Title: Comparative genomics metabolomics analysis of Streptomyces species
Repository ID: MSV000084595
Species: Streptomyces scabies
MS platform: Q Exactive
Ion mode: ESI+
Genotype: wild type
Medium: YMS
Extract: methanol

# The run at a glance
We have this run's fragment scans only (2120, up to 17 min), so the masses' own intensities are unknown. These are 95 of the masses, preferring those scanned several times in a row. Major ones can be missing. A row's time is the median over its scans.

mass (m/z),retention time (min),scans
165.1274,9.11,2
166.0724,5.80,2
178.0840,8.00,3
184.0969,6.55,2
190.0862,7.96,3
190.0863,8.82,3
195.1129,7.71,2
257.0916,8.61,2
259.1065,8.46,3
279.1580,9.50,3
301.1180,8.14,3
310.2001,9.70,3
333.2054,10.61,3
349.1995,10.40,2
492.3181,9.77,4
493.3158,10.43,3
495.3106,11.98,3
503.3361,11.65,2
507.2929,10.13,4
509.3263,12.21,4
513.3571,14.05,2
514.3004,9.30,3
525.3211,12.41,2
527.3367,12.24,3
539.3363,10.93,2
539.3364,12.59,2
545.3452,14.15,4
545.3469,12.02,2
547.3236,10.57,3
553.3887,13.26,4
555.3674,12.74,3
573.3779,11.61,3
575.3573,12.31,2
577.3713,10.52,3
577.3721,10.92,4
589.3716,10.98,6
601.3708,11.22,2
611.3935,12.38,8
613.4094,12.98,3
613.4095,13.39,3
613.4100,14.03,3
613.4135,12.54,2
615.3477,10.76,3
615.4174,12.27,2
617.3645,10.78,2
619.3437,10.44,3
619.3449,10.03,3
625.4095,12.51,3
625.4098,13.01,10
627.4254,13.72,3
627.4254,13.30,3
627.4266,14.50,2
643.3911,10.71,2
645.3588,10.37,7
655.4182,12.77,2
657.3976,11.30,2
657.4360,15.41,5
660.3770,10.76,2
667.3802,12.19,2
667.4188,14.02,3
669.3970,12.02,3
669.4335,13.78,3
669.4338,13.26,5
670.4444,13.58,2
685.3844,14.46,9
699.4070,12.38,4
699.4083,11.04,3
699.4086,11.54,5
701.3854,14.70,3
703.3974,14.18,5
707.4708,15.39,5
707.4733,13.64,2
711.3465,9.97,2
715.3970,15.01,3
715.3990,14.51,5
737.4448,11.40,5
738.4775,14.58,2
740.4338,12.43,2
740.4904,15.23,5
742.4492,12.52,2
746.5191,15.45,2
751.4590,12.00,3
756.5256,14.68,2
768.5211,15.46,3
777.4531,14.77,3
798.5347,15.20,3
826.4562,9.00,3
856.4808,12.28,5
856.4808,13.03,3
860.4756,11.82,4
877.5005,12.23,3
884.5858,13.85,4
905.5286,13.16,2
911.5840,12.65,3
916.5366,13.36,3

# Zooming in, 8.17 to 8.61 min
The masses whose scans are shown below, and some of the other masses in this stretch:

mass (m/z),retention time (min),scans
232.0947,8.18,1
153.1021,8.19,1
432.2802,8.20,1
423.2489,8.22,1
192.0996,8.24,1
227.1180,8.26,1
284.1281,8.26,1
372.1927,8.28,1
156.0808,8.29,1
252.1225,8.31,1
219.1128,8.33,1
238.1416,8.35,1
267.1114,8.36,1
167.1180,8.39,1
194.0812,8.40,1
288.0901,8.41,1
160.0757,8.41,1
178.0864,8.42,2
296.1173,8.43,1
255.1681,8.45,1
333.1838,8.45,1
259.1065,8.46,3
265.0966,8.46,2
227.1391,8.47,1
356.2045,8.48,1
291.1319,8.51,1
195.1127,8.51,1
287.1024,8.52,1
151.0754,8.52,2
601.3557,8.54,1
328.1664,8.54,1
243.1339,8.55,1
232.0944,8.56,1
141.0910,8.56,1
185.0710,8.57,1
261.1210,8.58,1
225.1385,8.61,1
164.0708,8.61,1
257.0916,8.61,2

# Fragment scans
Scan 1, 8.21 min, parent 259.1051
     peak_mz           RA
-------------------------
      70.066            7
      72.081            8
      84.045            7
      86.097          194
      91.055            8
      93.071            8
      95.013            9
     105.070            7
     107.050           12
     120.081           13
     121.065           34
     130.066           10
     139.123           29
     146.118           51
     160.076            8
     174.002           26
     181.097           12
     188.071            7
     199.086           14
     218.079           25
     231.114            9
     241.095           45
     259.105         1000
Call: Best ion formula, uncertain: C12H16N2NaO3+. Another ion of the same compound would help confirm this.
Peak assignments: 259.105 C12H16N2NaO3+ (precursor); 241.095 C12H14N2NaO2+ loss of H2O; 218.079 C10H13NNaO3+ loss of C2H3N; 199.086 C12H11N2O+; 181.097 C9H13N2O2+ loss of C3H3NaO; 160.076 C10H10NO+ loss of C2H6NNaO2; 139.123 C8H15N2+ loss of C4HNaO3; 130.066 C9H8N+ loss of C3H8NNaO3; 121.065 C8H9O+ loss of C4H7N2NaO2; 120.081 C8H10N+ loss of C4H6NNaO3; 107.050 C7H7O+ loss of C5H9N2NaO2; 95.013 C5H3O2+ loss of C7H13N2NaO; 91.055 C7H7+ loss of C5H9N2NaO3; 86.097 C5H12N+ loss of C7H4NNaO3; 72.081 C4H10N+ loss of C8H6NNaO3

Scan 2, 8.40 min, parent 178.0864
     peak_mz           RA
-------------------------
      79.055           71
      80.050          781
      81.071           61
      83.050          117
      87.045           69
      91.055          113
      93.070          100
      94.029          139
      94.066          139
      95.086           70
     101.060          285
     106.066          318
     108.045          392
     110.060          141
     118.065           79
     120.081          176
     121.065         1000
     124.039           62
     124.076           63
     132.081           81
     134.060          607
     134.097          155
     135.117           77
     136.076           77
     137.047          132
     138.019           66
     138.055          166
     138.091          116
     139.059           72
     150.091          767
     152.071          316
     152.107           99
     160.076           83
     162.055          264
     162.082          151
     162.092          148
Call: [M+H-H2O]+ of C10H13NO3; a weak lead is N-Acetyldopamine, CC(=O)NCCc1ccc(O)c(O)c1 or something close to it.
Peak assignments: 162.055 C9H8NO2+ loss of CH4; 160.076 C10H10NO+ loss of H2O; 152.071 C8H10NO2+ loss of C2H2; 150.091 C9H12NO+ loss of CO; 138.055 C7H8NO2+ loss of C3H4; 137.047 C7H7NO2+•; 136.076 C8H10NO+ loss of C2H2O; 134.097 C9H12N+ loss of CO2; 134.060 C8H8NO+ loss of C2H4O; 132.081 C9H10N+ loss of CH2O2; 124.076 C7H10NO+ loss of C3H2O; 124.039 C6H6NO2+ loss of C4H6; 121.065 C8H9O+ loss of C2H3NO; 120.081 C8H10N+ loss of C2H2O2; 118.065 C8H8N+ loss of C2H4O2; 110.060 C6H8NO+ loss of C4H4O; 108.045 C6H6NO+ loss of C4H6O; 106.066 C7H8N+ loss of C3H4O2; 101.060 C5H9O2+ loss of C5H3N; 95.086 C7H11+ loss of C3HNO2; 94.066 C6H8N+ loss of C4H4O2; 94.029 C5H4NO+ loss of C5H8O; 93.070 C7H9+ loss of C3H3NO2; 91.055 C7H7+ loss of C3H5NO2; 87.045 C4H7O2+ loss of C6H5N; 83.050 C5H7O+ loss of C5H5NO; 81.071 C6H9+ loss of C4H3NO2; 80.050 C5H6N+ loss of C5H6O2; 79.055 C6H7+ loss of C4H5NO2
Candidates for C10H13NO3 [M+H-H2O]+, with the chance of each: N-Acetyldopamine, CC(=O)NCCc1ccc(O)c(O)c1 (30%); 2-hydroxy-N-[2-(4-hydroxyphenyl)ethyl]acetamide, O=C(CO)NCCc1ccc(O)cc1 (in silico) (3%); other (67%)

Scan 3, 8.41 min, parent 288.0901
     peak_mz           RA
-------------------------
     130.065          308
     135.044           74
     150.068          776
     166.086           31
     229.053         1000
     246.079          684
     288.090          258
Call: Best ion formula, uncertain: C12H18NO5S+. A better scan would help confirm this.
Peak assignments: 288.090 C12H18NO5S+ (precursor); 246.079 C10H16NO4S+ loss of C2H2O; 229.053 C10H13O4S+ loss of C2H5NO; 150.068 C9H10O2+•; 135.044 C8H7O2+ loss of C4H11NO3S; 130.065 C9H8N+

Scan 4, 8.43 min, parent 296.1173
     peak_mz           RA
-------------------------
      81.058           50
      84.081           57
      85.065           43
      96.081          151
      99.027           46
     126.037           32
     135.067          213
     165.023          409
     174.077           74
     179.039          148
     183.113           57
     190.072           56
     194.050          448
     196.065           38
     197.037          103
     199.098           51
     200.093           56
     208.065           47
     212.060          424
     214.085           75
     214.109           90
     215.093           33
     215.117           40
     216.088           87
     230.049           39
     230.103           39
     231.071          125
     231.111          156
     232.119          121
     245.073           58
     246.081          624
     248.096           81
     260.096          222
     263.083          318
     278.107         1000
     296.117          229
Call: Best ion formula, uncertain: C12H18N5O2S+.
Peak assignments: 296.117 C12H18N5O2S+ (precursor); 278.107 C12H16N5OS+ loss of H2O; 263.083 C11H13N5OS+•; 260.096 C12H14N5S+ loss of 2 H2O; 248.096 C11H14N5S+ loss of CH4O2; 246.081 C11H12N5S+; 232.119 C11H14N5O+ loss of CH4OS; 231.111 C11H13N5O+•; 231.071 C11H11N4S+; 216.088 C10H10N5O+; 214.109 C11H12N5+; 212.060 C7H10N5OS+ loss of C5H8O; 208.065 C8H10N5S+ loss of C4H8O2; 200.093 C10H10N5+; 199.098 C11H11N4+; 197.037 C6H7N5OS+•; 194.050 C7H8N5S+ loss of C5H10O2; 190.072 C8H8N5O+ loss of C4H10OS; 183.113 C9H15N2O2+ loss of C3H3N3S; 179.039 C7H7N4S+ loss of C5H11NO2; 174.077 C8H8N5+ loss of C4H10O2S; 165.023 C6H5N4S+ loss of C6H13NO2; 135.067 C6H7N4+ loss of C6H11NO2S; 99.027 C5H7S+ loss of C7H11N5O2; 96.081 C6H10N+; 85.065 C5H9O+; 84.081 C5H10N+

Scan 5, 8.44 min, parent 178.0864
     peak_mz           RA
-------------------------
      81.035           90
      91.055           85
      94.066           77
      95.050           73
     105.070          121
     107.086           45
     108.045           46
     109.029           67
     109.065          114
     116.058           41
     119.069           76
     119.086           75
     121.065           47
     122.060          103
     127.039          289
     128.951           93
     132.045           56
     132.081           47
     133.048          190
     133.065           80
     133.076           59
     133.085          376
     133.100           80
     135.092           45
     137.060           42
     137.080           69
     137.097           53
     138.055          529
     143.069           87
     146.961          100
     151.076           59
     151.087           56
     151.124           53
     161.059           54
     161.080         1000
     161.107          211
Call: The ion is C10H12NO2+. A better scan would help confirm this. Much of the strong signal is not assigned to this ion.

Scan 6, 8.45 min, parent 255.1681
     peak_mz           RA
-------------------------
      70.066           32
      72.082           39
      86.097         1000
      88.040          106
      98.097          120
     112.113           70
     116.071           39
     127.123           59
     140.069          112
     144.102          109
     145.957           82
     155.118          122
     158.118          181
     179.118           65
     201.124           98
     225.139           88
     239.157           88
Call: By mass alone: 158.118 C8H16NO2+, 144.102 C7H14NO2+, 127.123 C7H15N2+, 112.113 C7H14N+, 98.097 C6H12N+, 88.040 C3H6NO2+, 86.097 C5H12N+. Commonly read as 86.097 (leucine or isoleucine immonium), though other structures fit.

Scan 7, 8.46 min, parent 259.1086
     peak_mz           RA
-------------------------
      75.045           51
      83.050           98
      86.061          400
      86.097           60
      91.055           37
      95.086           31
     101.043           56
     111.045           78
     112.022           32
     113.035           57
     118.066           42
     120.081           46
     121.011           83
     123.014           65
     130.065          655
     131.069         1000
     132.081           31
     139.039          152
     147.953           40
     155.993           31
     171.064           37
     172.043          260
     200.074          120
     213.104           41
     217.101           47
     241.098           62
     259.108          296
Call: Best ion formula, uncertain: C14H15N2O3+. A better scan would help confirm this.

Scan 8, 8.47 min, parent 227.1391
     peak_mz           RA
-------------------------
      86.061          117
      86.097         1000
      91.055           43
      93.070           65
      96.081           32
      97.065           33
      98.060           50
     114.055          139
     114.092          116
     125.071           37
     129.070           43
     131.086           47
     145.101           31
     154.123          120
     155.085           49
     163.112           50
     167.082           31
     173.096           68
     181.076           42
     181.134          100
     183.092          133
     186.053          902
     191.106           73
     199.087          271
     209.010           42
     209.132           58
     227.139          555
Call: C11H19N2O3+; most likely C11H18N2O3 as [M+H]+. No structure assigned. A better scan would help confirm this.
Peak assignments: 227.139 C11H19N2O3+ (precursor); 181.134 C10H17N2O+ loss of CH2O2; 154.123 C9H16NO+ loss of C2H3NO2; 131.086 C10H11+; 129.070 C10H9+; 114.092 C6H12NO+ loss of C5H7NO2; 114.055 C5H8NO2+ loss of C6H11NO; 98.060 C5H8NO+ loss of C6H11NO2; 93.070 C7H9+ loss of C4H10N2O3; 91.055 C7H7+ loss of C4H12N2O3; 86.097 C5H12N+ loss of C6H7NO3; 86.061 C4H8NO+ loss of C7H11NO2
Candidates for C11H18N2O3 [M+H]+, with the chance of each: cyclo(2-Hydroxy-Pro-Leu), CC(C)CC1NC(=O)C2(O)CCCN2C1=O (8%); CC(C)C(NC(=O)C1CCC=CN1)C(=O)O (in silico) (4%); Staphyloamide A, CCC(C)C1NC(=O)C2(O)CCCN2C1=O (3%); other (85%)

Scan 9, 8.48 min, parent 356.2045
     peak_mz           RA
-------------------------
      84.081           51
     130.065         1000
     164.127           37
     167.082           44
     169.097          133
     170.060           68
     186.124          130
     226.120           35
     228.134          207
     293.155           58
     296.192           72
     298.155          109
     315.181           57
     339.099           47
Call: By mass alone: 169.097 C8H13N2O2+, 130.065 C9H8N+. Commonly read as 130.065 (indole methylene), though other structures fit.

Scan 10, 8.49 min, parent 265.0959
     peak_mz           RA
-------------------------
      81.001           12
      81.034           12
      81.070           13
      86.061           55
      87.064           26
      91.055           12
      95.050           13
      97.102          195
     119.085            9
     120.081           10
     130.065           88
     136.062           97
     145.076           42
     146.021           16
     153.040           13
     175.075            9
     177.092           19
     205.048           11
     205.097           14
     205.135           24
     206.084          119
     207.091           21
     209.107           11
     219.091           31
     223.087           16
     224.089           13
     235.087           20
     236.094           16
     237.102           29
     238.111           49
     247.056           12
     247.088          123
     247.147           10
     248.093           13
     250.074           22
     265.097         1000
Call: Best ion formula, uncertain: C16H13N2O2+.
Peak assignments: 265.097 C16H13N2O2+ (precursor); 250.074 C15H10N2O2+•; 247.088 C16H11N2O+ loss of H2O; 237.102 C15H13N2O+ loss of CO; 235.087 C15H11N2O+ loss of CH2O; 223.087 C14H11N2O+ loss of C2H2O; 219.091 C15H11N2+ loss of CH2O2; 209.107 C14H13N2+ loss of C2O2; 206.084 C14H10N2+•; 145.076 C9H9N2+ loss of C7H4O2; 130.065 C9H8N+ loss of C7H5NO2; 95.050 C6H7O+ loss of C10H6N2O; 91.055 C7H7+ loss of C9H6N2O2; 81.034 C5H5O+ loss of C11H8N2O

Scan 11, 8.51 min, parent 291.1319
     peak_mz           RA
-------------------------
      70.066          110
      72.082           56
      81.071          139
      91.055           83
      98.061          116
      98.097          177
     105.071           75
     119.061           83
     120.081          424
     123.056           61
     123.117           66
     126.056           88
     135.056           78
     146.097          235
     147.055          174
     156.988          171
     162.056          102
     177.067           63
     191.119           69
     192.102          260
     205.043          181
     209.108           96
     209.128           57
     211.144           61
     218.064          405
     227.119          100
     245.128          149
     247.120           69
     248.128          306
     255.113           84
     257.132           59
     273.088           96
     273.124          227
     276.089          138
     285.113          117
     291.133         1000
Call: Precursor loses CH2O2 to 245.128. By mass alone: 147.055 C8H7N2O+, 146.097 C10H12N+, 126.056 C6H8NO2+, 123.117 C9H15+, 123.056 C6H7N2O+, 120.081 C8H10N+, 119.061 C7H7N2+, 98.097 C6H12N+. Commonly read as 120.081 (phenylalanine immonium), though other structures fit.

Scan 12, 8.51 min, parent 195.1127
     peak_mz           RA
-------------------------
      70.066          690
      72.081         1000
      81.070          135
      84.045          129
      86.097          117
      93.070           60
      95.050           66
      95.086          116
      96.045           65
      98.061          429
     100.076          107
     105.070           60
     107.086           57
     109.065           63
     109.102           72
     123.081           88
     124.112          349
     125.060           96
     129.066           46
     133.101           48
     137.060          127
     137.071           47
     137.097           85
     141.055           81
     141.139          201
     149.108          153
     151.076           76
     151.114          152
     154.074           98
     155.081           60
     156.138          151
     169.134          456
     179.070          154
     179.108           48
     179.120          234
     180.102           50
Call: C10H15N2O2+; most likely C10H14N2O2 as [M+H]+. No structure assigned.
Peak assignments: 155.081 C7H11N2O2+ loss of C3H4; 151.076 C9H11O2+ loss of CH4N2; 149.108 C9H13N2+ loss of CH2O2; 137.097 C9H13O+ loss of CH2N2O; 137.071 C7H9N2O+ loss of C3H6O; 137.060 C8H9O2+ loss of C2H6N2; 129.066 C5H9N2O2+ loss of C5H6; 125.060 C7H9O2+ loss of C3H6N2; 124.112 C8H14N+ loss of C2HNO2; 123.081 C8H11O+ loss of C2H4N2O; 109.102 C8H13+ loss of C2H2N2O2; 109.065 C7H9O+ loss of C3H6N2O; 107.086 C8H11+ loss of C2H4N2O2; 105.070 C8H9+ loss of C2H6N2O2; 100.076 C5H10NO+ loss of C5H5NO; 98.061 C5H8NO+ loss of C5H7NO; 96.045 C5H6NO+ loss of C5H9NO; 95.086 C7H11+ loss of C3H4N2O2; 95.050 C6H7O+ loss of C4H8N2O; 93.070 C7H9+ loss of C3H6N2O2; 86.097 C5H12N+ loss of C5H3NO2; 84.045 C4H6NO+ loss of C6H9NO; 81.070 C6H9+ loss of C4H6N2O2; 72.081 C4H10N+ loss of C6H5NO2; 70.066 C4H8N+ loss of C6H7NO2

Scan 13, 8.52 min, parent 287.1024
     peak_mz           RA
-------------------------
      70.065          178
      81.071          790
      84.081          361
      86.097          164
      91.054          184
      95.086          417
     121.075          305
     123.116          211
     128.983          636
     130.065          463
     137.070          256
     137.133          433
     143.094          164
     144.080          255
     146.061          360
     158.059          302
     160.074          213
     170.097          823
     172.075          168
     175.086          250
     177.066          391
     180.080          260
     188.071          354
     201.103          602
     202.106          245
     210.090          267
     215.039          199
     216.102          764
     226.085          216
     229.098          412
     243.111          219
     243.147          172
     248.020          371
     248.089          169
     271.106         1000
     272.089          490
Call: Precursor loses C3H2O3 to 201.103, C5H7NO3 to 158.059. By mass alone: 170.097 C12H12N+, 130.065 C9H8N+, 95.086 C7H11+, 91.054 C7H7+, 86.097 C5H12N+, 84.081 C5H10N+, 70.065 C4H8N+. Commonly read as 130.065 (indole methylene), 91.054 (benzyl or tropylium), 86.097 (leucine or isoleucine immonium), though other structures fit.

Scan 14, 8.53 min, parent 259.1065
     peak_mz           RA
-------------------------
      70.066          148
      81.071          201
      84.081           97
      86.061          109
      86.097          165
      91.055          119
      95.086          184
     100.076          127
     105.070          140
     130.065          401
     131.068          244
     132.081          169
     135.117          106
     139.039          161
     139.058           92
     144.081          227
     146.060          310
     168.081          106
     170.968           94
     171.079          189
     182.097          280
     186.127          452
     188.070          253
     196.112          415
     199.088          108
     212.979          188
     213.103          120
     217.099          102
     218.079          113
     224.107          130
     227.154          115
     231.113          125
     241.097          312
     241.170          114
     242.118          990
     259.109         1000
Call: Precursor loses H2O to 241.097, CO to 231.113, C5H7NO3 to 130.065. By mass alone: 144.081 C10H10N+, 139.039 C7H7O3+, 135.117 C10H15+, 132.081 C9H10N+, 130.065 C9H8N+, 105.070 C8H9+, 100.076 C5H10NO+, 95.086 C7H11+, 91.055 C7H7+, 86.097 C5H12N+. Commonly read as 130.065 (indole methylene), 86.097 (leucine or isoleucine immonium), though other structures fit.

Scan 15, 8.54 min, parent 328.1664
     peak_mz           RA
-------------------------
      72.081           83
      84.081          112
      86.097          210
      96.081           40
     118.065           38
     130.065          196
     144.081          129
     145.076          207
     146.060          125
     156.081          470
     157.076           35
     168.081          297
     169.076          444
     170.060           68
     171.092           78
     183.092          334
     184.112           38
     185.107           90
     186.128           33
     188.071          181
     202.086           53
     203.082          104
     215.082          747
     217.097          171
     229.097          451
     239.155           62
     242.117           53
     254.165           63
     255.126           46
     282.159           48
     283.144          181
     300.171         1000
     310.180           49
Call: C18H22N3O3+; most likely C18H21N3O3 as [M+H]+. No structure assigned.
Peak assignments: 300.171 C17H22N3O2+ loss of CO; 283.144 C17H19N2O2+ loss of CH3NO; 254.165 C16H20N3+ loss of C2H2O3; 242.117 C15H16NO2+ loss of C3H6N2O; 239.155 C16H19N2+ loss of C2H3NO3; 229.097 C13H13N2O2+ loss of C5H9NO; 217.097 C12H13N2O2+ loss of C6H9NO; 215.082 C12H11N2O2+ loss of C6H11NO; 203.082 C11H11N2O2+ loss of C7H11NO; 202.086 C12H12NO2+ loss of C6H10N2O; 188.071 C11H10NO2+ loss of C7H12N2O; 185.107 C12H13N2+ loss of C6H9NO3; 183.092 C12H11N2+ loss of C6H11NO3; 171.092 C11H11N2+ loss of C7H11NO3; 170.060 C11H8NO+ loss of C7H14N2O2; 169.076 C11H9N2+ loss of C7H13NO3; 168.081 C12H10N+ loss of C6H12N2O3; 156.081 C11H10N+ loss of C7H12N2O3; 146.060 C9H8NO+ loss of C9H14N2O2; 145.076 C9H9N2+ loss of C9H13NO3; 144.081 C10H10N+ loss of C8H12N2O3; 130.065 C9H8N+ loss of C9H14N2O3; 96.081 C6H10N+; 86.097 C5H12N+; 84.081 C5H10N+; 72.081 C4H10N+
Candidates for C18H21N3O3 [M+H]+, with the chance of each: CC(C)C1NCC2c3[nH]c4ccccc4c3CC(C(=O)O)N2C1=O (in silico) (12%); other (88%)

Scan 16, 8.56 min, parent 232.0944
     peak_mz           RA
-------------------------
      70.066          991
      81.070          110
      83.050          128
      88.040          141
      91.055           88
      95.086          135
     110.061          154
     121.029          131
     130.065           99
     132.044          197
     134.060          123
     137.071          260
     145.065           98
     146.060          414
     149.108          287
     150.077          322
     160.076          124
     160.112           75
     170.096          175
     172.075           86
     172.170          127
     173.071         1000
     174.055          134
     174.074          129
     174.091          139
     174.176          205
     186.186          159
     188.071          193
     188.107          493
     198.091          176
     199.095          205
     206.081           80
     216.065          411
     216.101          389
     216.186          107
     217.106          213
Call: Best ion formula, uncertain: C11H15NNaO3+. Another ion of the same compound would help confirm this.

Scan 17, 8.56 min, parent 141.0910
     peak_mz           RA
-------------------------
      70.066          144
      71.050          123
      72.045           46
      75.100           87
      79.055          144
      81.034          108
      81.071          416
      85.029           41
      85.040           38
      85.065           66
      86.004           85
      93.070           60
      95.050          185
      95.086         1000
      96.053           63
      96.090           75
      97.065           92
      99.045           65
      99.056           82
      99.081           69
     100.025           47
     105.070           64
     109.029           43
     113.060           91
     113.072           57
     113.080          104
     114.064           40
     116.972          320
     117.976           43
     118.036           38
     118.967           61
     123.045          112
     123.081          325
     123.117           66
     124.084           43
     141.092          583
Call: Precursor loses H2O to 123.081, CH2O2 to 95.086, C2H6O to 95.050, C2H4O2 to 81.071. By mass alone: 123.081 C8H11O+, 113.060 C6H9O2+, 99.081 C6H11O+, 99.056 C4H7N2O+, 97.065 C6H9O+, 95.086 C7H11+, 95.050 C6H7O+, 93.070 C7H9+, 85.065 C5H9O+, 81.034 C5H5O+.

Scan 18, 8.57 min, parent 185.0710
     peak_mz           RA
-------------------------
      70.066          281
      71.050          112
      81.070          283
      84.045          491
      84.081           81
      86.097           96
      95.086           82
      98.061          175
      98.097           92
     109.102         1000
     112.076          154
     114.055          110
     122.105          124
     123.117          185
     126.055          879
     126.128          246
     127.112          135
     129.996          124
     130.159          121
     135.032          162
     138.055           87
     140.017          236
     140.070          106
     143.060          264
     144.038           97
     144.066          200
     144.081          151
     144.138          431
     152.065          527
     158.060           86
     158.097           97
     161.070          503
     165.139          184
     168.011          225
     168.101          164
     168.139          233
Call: Precursor loses C2H2O to 143.060. By mass alone: 109.102 C8H13+, 95.086 C7H11+, 84.045 C4H6NO+, 81.070 C6H9+. Commonly read as 84.045 (glutamate or glutamine fragment), though other structures fit.

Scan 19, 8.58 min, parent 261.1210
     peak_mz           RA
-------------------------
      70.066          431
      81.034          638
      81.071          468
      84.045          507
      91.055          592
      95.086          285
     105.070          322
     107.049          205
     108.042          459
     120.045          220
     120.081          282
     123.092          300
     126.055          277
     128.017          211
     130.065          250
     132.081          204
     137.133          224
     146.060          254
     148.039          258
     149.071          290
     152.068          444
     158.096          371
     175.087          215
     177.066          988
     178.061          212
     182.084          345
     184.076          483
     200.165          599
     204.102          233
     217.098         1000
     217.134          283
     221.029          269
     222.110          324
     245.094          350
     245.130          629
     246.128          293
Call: By mass alone: 137.133 C10H17+, 132.081 C9H10N+, 126.055 C6H8NO2+, 123.092 C7H11N2+, 120.081 C8H10N+, 107.049 C7H7O+, 105.070 C8H9+, 95.086 C7H11+, 91.055 C7H7+, 84.045 C4H6NO+. Commonly read as 120.081 (phenylalanine immonium), 91.055 (benzyl or tropylium), 84.045 (glutamate or glutamine fragment), though other structures fit.

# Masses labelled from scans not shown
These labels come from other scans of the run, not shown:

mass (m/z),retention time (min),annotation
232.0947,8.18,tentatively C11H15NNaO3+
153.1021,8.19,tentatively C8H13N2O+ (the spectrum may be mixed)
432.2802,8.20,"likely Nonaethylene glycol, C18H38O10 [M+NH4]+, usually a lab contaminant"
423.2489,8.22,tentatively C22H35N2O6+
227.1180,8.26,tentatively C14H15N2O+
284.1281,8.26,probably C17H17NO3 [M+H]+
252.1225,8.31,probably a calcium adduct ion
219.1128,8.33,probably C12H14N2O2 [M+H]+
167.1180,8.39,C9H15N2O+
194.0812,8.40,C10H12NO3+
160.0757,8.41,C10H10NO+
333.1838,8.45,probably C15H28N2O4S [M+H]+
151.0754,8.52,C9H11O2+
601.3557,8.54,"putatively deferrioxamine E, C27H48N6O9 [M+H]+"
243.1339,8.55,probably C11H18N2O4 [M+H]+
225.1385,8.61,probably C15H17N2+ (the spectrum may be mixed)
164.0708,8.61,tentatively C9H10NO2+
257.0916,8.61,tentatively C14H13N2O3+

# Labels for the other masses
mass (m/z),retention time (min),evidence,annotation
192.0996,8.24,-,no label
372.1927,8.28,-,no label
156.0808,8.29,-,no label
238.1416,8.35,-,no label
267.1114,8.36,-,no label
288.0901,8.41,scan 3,tentatively C12H18NO5S+
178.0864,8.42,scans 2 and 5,"tentatively N-Acetyldopamine or an isomer, C10H13NO3 [M+H-H2O]+"
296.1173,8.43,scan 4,tentatively C12H18N5O2S+
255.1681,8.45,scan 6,no label
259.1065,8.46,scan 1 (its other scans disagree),tentatively C12H16N2NaO3+
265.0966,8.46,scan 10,tentatively C16H13N2O2+
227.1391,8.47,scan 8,probably C11H18N2O3 [M+H]+
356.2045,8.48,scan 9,no label
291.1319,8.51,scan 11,no label
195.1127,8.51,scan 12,probably C10H14N2O2 [M+H]+
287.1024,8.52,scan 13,no label
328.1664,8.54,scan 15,probably C18H21N3O3 [M+H]+
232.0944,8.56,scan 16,tentatively C11H15NNaO3+
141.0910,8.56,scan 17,no label
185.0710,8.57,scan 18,no label
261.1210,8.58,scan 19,no label